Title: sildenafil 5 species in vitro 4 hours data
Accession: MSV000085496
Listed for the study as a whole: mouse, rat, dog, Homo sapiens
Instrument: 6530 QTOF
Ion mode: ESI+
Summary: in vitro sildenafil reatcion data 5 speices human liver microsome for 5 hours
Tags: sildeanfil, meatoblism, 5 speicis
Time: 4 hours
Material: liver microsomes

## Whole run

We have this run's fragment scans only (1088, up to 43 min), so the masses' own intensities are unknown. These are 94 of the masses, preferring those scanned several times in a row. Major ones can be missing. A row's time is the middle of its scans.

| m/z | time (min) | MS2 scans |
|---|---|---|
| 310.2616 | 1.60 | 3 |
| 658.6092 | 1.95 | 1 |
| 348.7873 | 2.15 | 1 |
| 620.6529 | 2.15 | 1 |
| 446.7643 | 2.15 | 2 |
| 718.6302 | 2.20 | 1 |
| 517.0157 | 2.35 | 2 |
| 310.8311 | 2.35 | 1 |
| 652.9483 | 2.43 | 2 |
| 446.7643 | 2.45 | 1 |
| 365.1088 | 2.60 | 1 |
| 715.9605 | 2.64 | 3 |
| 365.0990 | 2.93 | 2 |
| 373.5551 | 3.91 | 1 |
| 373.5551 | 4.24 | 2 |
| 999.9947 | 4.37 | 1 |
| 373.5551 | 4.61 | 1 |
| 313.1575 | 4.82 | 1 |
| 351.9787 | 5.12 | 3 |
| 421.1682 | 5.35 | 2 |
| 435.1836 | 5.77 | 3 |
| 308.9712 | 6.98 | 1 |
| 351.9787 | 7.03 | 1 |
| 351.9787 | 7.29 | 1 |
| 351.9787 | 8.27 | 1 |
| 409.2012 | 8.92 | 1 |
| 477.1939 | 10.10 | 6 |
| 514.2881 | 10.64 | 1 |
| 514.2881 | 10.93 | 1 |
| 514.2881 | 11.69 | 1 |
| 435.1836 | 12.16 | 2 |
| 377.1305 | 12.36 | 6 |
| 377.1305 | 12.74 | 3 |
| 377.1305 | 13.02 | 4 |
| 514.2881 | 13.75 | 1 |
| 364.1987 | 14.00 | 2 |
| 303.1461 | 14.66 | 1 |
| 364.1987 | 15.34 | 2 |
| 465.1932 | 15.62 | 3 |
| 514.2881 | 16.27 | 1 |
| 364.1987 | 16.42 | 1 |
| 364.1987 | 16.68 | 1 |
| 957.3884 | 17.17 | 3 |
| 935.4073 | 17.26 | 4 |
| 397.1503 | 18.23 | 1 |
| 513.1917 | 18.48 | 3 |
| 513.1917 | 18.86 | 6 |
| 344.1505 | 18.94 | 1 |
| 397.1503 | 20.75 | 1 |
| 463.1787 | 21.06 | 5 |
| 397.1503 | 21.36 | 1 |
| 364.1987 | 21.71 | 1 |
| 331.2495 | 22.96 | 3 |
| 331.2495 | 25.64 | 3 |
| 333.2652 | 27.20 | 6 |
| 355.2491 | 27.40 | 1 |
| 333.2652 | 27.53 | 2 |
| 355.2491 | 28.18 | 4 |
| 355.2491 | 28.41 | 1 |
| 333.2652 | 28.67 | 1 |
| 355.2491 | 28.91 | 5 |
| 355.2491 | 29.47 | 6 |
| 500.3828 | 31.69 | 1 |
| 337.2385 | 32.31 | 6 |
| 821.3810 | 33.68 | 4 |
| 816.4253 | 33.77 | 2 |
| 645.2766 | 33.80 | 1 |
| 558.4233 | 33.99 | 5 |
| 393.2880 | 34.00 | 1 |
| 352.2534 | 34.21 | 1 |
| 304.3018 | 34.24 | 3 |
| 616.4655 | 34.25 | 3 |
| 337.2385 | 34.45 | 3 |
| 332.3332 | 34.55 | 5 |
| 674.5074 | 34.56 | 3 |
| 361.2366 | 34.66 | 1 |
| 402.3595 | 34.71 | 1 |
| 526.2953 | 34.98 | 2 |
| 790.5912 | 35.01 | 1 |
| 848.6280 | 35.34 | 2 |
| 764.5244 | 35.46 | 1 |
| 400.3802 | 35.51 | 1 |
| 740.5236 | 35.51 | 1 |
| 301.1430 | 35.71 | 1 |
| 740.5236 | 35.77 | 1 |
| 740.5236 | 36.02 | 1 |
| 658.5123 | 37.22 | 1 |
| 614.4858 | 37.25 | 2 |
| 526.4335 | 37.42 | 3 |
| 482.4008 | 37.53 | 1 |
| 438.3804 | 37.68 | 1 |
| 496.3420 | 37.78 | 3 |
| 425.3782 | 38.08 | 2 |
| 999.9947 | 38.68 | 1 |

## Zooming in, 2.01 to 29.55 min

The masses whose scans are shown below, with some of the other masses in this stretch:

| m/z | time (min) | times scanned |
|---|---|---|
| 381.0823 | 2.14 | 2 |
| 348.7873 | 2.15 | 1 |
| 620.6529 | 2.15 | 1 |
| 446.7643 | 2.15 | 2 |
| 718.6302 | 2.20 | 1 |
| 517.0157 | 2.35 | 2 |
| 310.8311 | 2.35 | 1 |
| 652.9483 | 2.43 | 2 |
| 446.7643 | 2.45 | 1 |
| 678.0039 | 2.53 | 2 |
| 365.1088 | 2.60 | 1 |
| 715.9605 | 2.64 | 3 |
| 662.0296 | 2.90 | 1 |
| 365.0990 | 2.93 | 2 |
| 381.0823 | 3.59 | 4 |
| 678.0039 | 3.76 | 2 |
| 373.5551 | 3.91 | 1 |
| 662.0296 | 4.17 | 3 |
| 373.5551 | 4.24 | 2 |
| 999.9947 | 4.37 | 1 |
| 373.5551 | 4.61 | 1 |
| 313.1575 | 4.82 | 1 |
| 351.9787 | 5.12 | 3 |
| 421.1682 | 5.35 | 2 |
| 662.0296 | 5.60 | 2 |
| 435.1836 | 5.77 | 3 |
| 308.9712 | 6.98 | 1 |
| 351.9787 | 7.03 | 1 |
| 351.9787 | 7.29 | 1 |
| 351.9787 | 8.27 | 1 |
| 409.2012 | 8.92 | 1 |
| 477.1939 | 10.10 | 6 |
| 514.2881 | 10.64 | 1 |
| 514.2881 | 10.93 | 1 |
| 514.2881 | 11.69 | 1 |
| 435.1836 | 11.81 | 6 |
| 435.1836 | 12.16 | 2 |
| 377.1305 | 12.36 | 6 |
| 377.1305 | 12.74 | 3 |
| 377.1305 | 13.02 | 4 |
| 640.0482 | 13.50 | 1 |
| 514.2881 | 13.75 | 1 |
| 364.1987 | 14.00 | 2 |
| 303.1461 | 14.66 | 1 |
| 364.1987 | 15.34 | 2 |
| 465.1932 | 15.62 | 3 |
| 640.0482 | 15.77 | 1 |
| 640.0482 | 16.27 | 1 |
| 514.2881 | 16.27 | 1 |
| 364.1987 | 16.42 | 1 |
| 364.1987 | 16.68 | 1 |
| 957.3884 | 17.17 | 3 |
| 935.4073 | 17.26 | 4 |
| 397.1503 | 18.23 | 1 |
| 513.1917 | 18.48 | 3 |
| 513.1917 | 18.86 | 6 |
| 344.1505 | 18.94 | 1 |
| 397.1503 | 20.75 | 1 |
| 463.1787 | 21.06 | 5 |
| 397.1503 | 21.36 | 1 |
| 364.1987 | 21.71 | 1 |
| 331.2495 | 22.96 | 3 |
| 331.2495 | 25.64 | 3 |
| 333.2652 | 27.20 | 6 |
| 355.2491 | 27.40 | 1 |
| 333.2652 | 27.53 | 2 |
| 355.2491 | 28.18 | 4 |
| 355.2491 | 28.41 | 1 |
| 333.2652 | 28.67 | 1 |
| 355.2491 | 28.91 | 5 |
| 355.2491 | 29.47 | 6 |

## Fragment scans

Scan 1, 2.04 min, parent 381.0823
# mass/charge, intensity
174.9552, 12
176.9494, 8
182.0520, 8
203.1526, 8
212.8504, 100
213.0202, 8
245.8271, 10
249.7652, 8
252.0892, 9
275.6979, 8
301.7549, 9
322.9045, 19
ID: Reads as inorganic or metal-containing ion.

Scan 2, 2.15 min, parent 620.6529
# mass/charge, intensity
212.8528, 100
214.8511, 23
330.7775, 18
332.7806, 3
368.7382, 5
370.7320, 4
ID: Reads as inorganic or metal-containing ion.

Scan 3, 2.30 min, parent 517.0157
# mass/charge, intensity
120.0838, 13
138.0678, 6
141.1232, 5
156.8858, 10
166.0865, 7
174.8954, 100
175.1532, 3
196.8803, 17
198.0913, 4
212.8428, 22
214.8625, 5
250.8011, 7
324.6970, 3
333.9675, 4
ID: Reads as inorganic or metal-containing ion. This scan alone may not settle the call.

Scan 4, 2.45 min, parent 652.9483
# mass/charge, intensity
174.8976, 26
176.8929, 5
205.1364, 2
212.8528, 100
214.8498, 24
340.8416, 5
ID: Reads as inorganic or metal-containing ion.

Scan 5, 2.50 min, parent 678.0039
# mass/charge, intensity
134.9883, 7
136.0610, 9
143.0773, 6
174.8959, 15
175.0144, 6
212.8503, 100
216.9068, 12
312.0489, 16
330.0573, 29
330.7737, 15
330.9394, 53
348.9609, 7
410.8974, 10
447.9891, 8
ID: Reads as inorganic or metal-containing ion.

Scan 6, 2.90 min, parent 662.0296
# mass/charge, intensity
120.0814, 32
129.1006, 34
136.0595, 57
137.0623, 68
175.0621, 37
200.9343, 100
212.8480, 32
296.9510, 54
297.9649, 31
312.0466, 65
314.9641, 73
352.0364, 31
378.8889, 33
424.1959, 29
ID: Tentative composition C15H24N5NaO17P3+.
Peaks:
- 120.0814: C8H10N+
Candidates for C15H24N5O17P3 [M+Na]+, with the chance of each:
- ADP-ribose 1''-phosphate, Nc1ncnc2c1ncn2C1OC(COP(=O)(O)OP(=O)(O)OCC2OC(OP(=O)(O)O)C(O)C2O)C(O)C1O, p=0.15
- ADP-ribose 2'-phosphate, Nc1ncnc2c1ncn2C1OC(COP(=O)(O)OP(=O)(O)OC2OC(CO)C(O)C2O)C(O)C1OP(=O)(O)O, p=0.06
- Nc1ncnc2c1ncn2C1OC(COP(=O)(O)OP(=O)(O)OCC2OC(O)C(O)C2O)C(O)C1OP(=O)(O)O, p=0.06
- Nc1ncnc2c1ncn2C1OC(COP(=O)(O)OP(=O)(O)OCC(O)C(O)C(O)C=O)C(O)C1OP(=O)(O)O, p=0.03
- Nc1ncnc2c1ncn2C1OC(COP(=O)(O)OP(=O)(O)OP(=O)(O)O)C(O)C1OC1OC(CO)C(O)C1O, p=0.03
- none of these, p=0.67

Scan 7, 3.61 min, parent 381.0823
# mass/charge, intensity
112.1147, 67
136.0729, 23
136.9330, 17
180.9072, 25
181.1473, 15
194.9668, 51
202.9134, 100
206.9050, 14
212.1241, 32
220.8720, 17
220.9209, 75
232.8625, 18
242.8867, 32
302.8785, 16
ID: Reads as inorganic or metal-containing ion.

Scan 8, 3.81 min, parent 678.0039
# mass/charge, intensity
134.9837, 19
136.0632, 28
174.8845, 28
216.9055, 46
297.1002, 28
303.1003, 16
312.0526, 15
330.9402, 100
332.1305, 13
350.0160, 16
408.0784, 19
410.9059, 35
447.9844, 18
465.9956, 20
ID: Tentative composition C15H24KN5O17P3+.
Peaks:
- 408.0784: C8H19N5O12P+
- 410.9059: C5H11KO13P3+

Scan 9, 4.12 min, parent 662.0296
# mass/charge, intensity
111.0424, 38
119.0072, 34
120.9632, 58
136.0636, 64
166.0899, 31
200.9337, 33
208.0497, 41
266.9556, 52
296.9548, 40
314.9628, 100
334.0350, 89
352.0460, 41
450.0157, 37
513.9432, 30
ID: Tentative composition C15H24N5NaO17P3+.
Peaks:
- 111.0424: C4H8NaO2+
- 352.0460: C12H11N5O6P+
Candidates for C15H24N5O17P3 [M+Na]+, with the chance of each:
- ADP-ribose 2'-phosphate, Nc1ncnc2c1ncn2C1OC(COP(=O)(O)OP(=O)(O)OC2OC(CO)C(O)C2O)C(O)C1OP(=O)(O)O, p=0.19
- ADP-ribose 1''-phosphate, Nc1ncnc2c1ncn2C1OC(COP(=O)(O)OP(=O)(O)OCC2OC(OP(=O)(O)O)C(O)C2O)C(O)C1O, p=0.08
- Nc1ncnc2c1ncn2C1OC(COP(=O)(O)OP(=O)(O)OCC2OC(O)C(O)C2O)C(O)C1OP(=O)(O)O, p=0.05
- Nc1ncnc2c1ncn2C1OC(COP(=O)(O)OP(=O)(O)OP(=O)(O)OCC2OC(O)C(O)C2O)C(O)C1O, p=0.03
- none of these, p=0.65

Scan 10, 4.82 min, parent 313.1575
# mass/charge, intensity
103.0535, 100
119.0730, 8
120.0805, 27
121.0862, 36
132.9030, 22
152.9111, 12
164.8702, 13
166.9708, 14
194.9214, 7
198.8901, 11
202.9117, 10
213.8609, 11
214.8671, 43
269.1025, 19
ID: Tentative composition C18H21N2O3+. This scan alone may not settle the call.

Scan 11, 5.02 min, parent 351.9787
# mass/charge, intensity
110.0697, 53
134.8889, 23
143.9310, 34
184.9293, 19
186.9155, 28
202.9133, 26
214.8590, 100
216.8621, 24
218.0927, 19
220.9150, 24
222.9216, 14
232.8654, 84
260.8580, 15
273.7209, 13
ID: Reads as inorganic or metal-containing ion.

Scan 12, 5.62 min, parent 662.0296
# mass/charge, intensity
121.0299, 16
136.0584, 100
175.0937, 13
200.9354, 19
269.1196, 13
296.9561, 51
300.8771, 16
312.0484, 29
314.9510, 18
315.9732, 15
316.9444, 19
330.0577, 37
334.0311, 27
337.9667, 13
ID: Tentative composition C15H24N5NaO17P3+.
Peaks:
- 300.8771: C2NaO12P2+
Candidates for C15H24N5O17P3 [M+Na]+, with the chance of each:
- ADP-ribose 2'-phosphate, Nc1ncnc2c1ncn2C1OC(COP(=O)(O)OP(=O)(O)OC2OC(CO)C(O)C2O)C(O)C1OP(=O)(O)O, p=0.20
- ADP-ribose 1''-phosphate, Nc1ncnc2c1ncn2C1OC(COP(=O)(O)OP(=O)(O)OCC2OC(OP(=O)(O)O)C(O)C2O)C(O)C1O, p=0.09
- Nc1ncnc2c1ncn2C1OC(COP(=O)(O)OP(=O)(O)OCC2OC(O)C(O)C2O)C(O)C1OP(=O)(O)O, p=0.04
- Nc1ncnc2c1ncn2C1OC(COP(=O)(O)OP(=O)(O)O)C(O)C1OP(=O)(O)OCC1OC(O)C(O)C1O, p=0.03
- Nc1ncnc2c1ncn2C1OC(COP(=O)(O)OP(=O)(O)OP(=O)(O)OCC2OC(O)C(O)C2O)C(O)C1O, p=0.03
- none of these, p=0.61

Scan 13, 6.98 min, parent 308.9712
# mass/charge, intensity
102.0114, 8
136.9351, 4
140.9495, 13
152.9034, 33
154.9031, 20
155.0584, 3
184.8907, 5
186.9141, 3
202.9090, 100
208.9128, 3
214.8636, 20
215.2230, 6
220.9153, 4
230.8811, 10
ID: Reads as inorganic or metal-containing ion.

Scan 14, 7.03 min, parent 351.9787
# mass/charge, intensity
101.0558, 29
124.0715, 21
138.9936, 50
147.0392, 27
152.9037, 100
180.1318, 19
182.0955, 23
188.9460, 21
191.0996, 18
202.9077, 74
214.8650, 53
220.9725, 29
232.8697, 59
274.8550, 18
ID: Reads as inorganic or metal-containing ion.

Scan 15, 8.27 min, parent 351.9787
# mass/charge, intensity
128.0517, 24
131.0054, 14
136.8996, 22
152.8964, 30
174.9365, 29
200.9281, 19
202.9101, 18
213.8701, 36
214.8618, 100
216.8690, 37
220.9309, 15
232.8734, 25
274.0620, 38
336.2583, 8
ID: Reads as inorganic or metal-containing ion.

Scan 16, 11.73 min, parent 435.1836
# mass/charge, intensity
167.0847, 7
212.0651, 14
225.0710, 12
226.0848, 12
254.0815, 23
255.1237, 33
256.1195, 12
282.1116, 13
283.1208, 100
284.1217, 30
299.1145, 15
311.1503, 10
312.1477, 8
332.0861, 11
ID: Tentative composition C19H27N6O4S+.
Peaks:
- 167.0847: C5H15N2O2S+
- 212.0651: C6H8N6O3+•
- 254.0815: C15H12NO3+ loss of C4H15N5OS
- 255.1237: C6H19N6O3S+ loss of C13H8O
- 256.1195: C13H14N5O+ loss of C6H13NO3S
- 283.1208: C15H15N4O2+ loss of C4H12N2O2S
- 299.1145: C15H15N4O3+ loss of C4H12N2OS
Candidates for C19H26N6O4S [M+H]+, with the chance of each:
- CCCc1nc(C)c2c(=O)[nH]c(-c3cc(S(=O)(=O)NCCN)ccc3OCC)nn12, p=0.19
- none of these, p=0.81

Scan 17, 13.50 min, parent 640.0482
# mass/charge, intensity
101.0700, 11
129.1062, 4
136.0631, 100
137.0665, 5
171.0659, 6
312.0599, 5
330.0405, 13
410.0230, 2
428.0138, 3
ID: Tentative composition C15H25N5O17P3+.
Peaks:
- 171.0659: C8H11O4+
- 312.0599: C8H15N3O8P+
- 330.0405: C13H9N5O4P+
Candidates for C15H24N5O17P3 [M+H]+, with the chance of each:
- ADP-ribose 1''-phosphate, Nc1ncnc2c1ncn2C1OC(COP(=O)(O)OP(=O)(O)OCC2OC(OP(=O)(O)O)C(O)C2O)C(O)C1O, p=0.07
- Nc1ncnc2c1ncn2C1OC(COP(=O)(O)OP(=O)(O)OCC2OC(O)C(O)C2O)C(O)C1OP(=O)(O)O, p=0.05
- ADP-ribose 2'-phosphate, Nc1ncnc2c1ncn2C1OC(COP(=O)(O)OP(=O)(O)OC2OC(CO)C(O)C2O)C(O)C1OP(=O)(O)O, p=0.05
- Nc1ncnc2c1ncn2C1OC(COP(=O)(O)OP(=O)(O)OCC(O)C(O)C(O)C=O)C(O)C1OP(=O)(O)O, p=0.03
- none of these, p=0.80

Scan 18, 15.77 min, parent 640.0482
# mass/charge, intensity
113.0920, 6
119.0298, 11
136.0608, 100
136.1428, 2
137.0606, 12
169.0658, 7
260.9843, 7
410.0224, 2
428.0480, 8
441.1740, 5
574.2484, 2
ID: [M+H]+ of C15H24N5O17P3; a weak lead is Nc1ncnc2c1ncn2C1OC(COP(=O)(O)OP(=O)(O)OCC(O)C(O)C(O)C=O)C(O)C1OP(=O)(O)O or something close to it. Class: Purine nucleotides.
Peaks:
- 136.0608: C4H10NO4+
- 137.0606: C8H9O2+
- 428.0480: C8H20N3O13P2+
Candidates for C15H24N5O17P3 [M+H]+, with the chance of each:
- Nc1ncnc2c1ncn2C1OC(COP(=O)(O)OP(=O)(O)OCC(O)C(O)C(O)C=O)C(O)C1OP(=O)(O)O, p=0.06
- Nc1ncnc2c1ncn2C1OC(COP(=O)(O)OP(=O)(O)OCC2OC(O)C(O)C2O)C(O)C1OP(=O)(O)O, p=0.05
- ADP-ribose 2'-phosphate, Nc1ncnc2c1ncn2C1OC(COP(=O)(O)OP(=O)(O)OC2OC(CO)C(O)C2O)C(O)C1OP(=O)(O)O, p=0.03
- none of these, p=0.86

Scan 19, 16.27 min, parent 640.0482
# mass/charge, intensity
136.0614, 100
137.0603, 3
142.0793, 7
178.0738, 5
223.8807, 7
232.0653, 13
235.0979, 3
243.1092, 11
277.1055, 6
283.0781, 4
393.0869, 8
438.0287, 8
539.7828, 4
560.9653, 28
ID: Tentative composition C15H25N5O17P3+.

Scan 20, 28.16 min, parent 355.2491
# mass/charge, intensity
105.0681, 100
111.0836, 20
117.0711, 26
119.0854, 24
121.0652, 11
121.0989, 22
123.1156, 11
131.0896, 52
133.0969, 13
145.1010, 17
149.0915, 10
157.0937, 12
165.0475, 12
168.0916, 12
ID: Tentative composition C20H35O5+. Some main peaks are unassigned, so the spectrum may be mixed.

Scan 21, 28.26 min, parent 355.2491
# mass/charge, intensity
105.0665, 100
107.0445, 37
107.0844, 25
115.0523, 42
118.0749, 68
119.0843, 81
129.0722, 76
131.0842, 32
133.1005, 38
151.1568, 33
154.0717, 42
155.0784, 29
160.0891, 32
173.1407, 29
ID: Tentative composition C20H35O5+. Some main peaks are unassigned, so the spectrum may be mixed.

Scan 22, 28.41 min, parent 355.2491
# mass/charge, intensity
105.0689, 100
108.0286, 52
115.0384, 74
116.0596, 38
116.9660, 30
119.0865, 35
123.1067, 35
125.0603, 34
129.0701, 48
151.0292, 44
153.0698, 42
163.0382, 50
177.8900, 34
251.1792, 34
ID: Ion formula C20H35O5+; adduct and structure open. This scan alone may not settle the call.

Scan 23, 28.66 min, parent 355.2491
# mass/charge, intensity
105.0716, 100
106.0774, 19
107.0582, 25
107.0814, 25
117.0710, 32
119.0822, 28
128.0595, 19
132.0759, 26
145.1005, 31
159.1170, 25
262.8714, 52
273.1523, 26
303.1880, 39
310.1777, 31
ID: Ion formula C20H35O5+; adduct and structure open. This scan alone may not settle the call. Some main peaks are unassigned, so the spectrum may be mixed.

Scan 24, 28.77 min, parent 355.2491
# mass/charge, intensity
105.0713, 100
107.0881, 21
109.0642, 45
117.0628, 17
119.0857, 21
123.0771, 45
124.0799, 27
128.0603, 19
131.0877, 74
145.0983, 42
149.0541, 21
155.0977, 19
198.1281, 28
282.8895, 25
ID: Tentative composition C20H35O5+. Some main peaks are unassigned, so the spectrum may be mixed.

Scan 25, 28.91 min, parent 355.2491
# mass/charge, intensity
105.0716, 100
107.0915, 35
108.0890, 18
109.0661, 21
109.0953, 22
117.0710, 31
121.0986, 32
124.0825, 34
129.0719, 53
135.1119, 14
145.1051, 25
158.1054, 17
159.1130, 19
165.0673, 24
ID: Tentative composition C20H35O5+. This scan alone may not settle the call. Some main peaks are unassigned, so the spectrum may be mixed.

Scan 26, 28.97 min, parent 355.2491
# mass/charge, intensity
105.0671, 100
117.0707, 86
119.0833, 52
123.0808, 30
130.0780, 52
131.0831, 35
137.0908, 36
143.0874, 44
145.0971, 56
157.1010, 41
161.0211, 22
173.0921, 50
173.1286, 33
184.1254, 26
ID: Ion formula C20H35O5+; adduct and structure open. Some main peaks are unassigned, so the spectrum may be mixed.

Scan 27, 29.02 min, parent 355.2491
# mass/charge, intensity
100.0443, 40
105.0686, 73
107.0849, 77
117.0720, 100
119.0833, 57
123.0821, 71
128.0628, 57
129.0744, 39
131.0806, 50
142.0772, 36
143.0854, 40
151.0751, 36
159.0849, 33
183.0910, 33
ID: Tentative composition C20H35O5+. Some main peaks are unassigned, so the spectrum may be mixed.

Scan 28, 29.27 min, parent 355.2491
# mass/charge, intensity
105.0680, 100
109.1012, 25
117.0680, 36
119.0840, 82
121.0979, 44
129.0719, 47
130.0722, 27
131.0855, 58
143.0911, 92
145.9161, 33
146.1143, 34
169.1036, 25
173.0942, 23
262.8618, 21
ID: Tentative composition C20H35O5+. Some main peaks are unassigned, so the spectrum may be mixed.

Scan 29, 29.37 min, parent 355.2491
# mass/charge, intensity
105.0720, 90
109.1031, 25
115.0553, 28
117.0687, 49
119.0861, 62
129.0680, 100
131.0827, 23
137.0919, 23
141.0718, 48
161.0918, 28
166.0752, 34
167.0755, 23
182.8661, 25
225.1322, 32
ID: Tentative composition C20H35O5+. Some main peaks are unassigned, so the spectrum may be mixed.

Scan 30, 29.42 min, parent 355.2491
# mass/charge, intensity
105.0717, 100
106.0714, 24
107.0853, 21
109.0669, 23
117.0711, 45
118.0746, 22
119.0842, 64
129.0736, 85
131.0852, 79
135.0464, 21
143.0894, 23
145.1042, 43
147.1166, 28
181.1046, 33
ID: Tentative composition C20H35O5+. Some main peaks are unassigned, so the spectrum may be mixed.

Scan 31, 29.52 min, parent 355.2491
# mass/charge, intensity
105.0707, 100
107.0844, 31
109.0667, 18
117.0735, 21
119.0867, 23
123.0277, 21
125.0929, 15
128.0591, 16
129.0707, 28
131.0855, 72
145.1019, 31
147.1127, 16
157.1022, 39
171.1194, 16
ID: Ion formula C20H35O5+; adduct and structure open.
Peaks:
- 105.0707: C8H9+
- 119.0867: C9H11+
- 129.0707: C10H9+
- 131.0855: C10H11+
- 145.1019: C11H13+
- 157.1022: C12H13+

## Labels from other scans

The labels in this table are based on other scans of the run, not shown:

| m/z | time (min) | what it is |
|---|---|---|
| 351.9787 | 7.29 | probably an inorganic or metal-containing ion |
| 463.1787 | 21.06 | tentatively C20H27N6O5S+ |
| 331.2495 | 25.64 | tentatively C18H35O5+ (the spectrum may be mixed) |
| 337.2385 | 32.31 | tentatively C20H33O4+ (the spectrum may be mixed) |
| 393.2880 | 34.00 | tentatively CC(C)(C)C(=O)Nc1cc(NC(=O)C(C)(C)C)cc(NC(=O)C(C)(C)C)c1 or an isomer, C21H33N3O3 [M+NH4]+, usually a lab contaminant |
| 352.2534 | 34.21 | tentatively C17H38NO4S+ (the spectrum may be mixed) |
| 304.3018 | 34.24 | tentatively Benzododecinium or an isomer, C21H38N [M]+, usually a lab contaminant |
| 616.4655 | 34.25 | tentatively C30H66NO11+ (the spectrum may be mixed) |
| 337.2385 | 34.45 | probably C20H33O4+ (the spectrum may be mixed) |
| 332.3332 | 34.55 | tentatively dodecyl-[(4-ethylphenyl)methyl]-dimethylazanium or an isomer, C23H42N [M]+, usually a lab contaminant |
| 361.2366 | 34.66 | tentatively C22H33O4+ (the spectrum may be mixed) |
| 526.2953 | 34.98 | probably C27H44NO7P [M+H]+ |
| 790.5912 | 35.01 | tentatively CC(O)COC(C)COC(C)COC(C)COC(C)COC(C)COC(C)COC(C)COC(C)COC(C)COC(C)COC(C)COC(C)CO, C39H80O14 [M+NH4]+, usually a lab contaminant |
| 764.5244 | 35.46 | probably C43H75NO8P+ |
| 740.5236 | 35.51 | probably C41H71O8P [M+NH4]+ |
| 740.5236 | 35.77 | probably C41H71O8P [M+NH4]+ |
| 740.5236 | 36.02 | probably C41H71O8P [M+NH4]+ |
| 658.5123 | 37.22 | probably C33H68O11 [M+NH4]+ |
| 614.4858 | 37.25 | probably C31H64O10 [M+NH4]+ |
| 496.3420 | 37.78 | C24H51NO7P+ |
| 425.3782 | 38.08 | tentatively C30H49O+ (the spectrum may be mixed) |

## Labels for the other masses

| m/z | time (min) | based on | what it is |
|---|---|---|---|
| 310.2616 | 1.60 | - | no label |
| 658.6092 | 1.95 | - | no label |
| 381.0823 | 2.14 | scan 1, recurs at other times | probably an inorganic or metal-containing ion (perhaps background, or a peak's tail) |
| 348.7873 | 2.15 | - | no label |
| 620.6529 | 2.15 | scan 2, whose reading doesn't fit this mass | no label |
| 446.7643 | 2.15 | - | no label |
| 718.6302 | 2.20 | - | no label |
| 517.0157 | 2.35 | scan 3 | probably an inorganic or metal-containing ion |
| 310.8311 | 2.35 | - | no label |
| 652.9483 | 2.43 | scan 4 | probably an inorganic or metal-containing ion |
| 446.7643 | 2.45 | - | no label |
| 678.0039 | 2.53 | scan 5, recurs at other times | probably an inorganic or metal-containing ion (perhaps background, or a peak's tail) |
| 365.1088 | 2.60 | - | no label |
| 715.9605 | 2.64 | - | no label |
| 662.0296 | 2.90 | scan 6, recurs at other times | tentatively C15H24N5NaO17P3+ (perhaps background, or a peak's tail) |
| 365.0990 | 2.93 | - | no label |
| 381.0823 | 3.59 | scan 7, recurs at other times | probably an inorganic or metal-containing ion (perhaps background, or a peak's tail) |
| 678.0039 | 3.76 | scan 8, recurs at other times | tentatively C15H24KN5O17P3+ (perhaps background, or a peak's tail) |
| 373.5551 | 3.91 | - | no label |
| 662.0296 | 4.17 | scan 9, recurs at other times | tentatively C15H24N5NaO17P3+ (perhaps background, or a peak's tail) |
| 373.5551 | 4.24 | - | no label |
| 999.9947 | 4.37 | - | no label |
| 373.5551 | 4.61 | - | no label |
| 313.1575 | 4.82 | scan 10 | tentatively C18H21N2O3+ |
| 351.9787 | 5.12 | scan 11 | probably an inorganic or metal-containing ion |
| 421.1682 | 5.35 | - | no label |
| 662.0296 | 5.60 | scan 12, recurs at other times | tentatively C15H24N5NaO17P3+ (perhaps background, or a peak's tail) |
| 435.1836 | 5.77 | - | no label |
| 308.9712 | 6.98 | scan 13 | probably an inorganic or metal-containing ion |
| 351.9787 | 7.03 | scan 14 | probably an inorganic or metal-containing ion |
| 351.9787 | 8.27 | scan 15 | probably an inorganic or metal-containing ion |
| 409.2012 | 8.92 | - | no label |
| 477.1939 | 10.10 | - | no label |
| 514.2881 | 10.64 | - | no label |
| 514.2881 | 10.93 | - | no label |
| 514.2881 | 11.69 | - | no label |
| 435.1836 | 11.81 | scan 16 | tentatively C19H27N6O4S+ |
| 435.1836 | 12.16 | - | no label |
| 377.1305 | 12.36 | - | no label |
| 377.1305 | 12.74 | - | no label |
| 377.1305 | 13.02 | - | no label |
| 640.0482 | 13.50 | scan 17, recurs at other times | tentatively C15H25N5O17P3+ (perhaps background, or a peak's tail) |
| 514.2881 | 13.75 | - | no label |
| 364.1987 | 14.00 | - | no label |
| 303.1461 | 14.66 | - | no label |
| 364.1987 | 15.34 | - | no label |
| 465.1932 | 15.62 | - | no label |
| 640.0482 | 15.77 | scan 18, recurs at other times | tentatively Nc1ncnc2c1ncn2C1OC(COP(=O)(O)OP(=O)(O)OCC(O)C(O)C(O)C=O)C(O)C1OP(=O)(O)O or an isomer, C15H24N5O17P3 [M+H]+ (perhaps background, or a peak's tail) |
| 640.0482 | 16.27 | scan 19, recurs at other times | tentatively C15H25N5O17P3+ (perhaps background, or a peak's tail) |
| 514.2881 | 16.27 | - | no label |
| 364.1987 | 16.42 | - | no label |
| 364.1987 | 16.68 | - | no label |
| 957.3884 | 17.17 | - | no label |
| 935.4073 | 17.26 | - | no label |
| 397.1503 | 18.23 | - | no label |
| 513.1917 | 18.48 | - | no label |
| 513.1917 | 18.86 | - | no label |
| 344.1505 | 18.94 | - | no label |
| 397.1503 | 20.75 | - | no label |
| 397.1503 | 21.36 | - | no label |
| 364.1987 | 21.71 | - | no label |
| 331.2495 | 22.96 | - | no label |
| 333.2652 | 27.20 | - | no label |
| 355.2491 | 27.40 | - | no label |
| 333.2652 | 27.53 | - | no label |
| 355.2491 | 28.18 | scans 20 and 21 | tentatively C20H35O5+ (the spectrum may be mixed) |
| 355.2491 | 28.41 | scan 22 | probably C20H35O5+ |
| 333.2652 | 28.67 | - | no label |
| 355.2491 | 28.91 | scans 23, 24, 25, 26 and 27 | probably C20H35O5+ (the spectrum may be mixed) |
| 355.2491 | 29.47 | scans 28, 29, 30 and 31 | tentatively C20H35O5+ (the spectrum may be mixed) |
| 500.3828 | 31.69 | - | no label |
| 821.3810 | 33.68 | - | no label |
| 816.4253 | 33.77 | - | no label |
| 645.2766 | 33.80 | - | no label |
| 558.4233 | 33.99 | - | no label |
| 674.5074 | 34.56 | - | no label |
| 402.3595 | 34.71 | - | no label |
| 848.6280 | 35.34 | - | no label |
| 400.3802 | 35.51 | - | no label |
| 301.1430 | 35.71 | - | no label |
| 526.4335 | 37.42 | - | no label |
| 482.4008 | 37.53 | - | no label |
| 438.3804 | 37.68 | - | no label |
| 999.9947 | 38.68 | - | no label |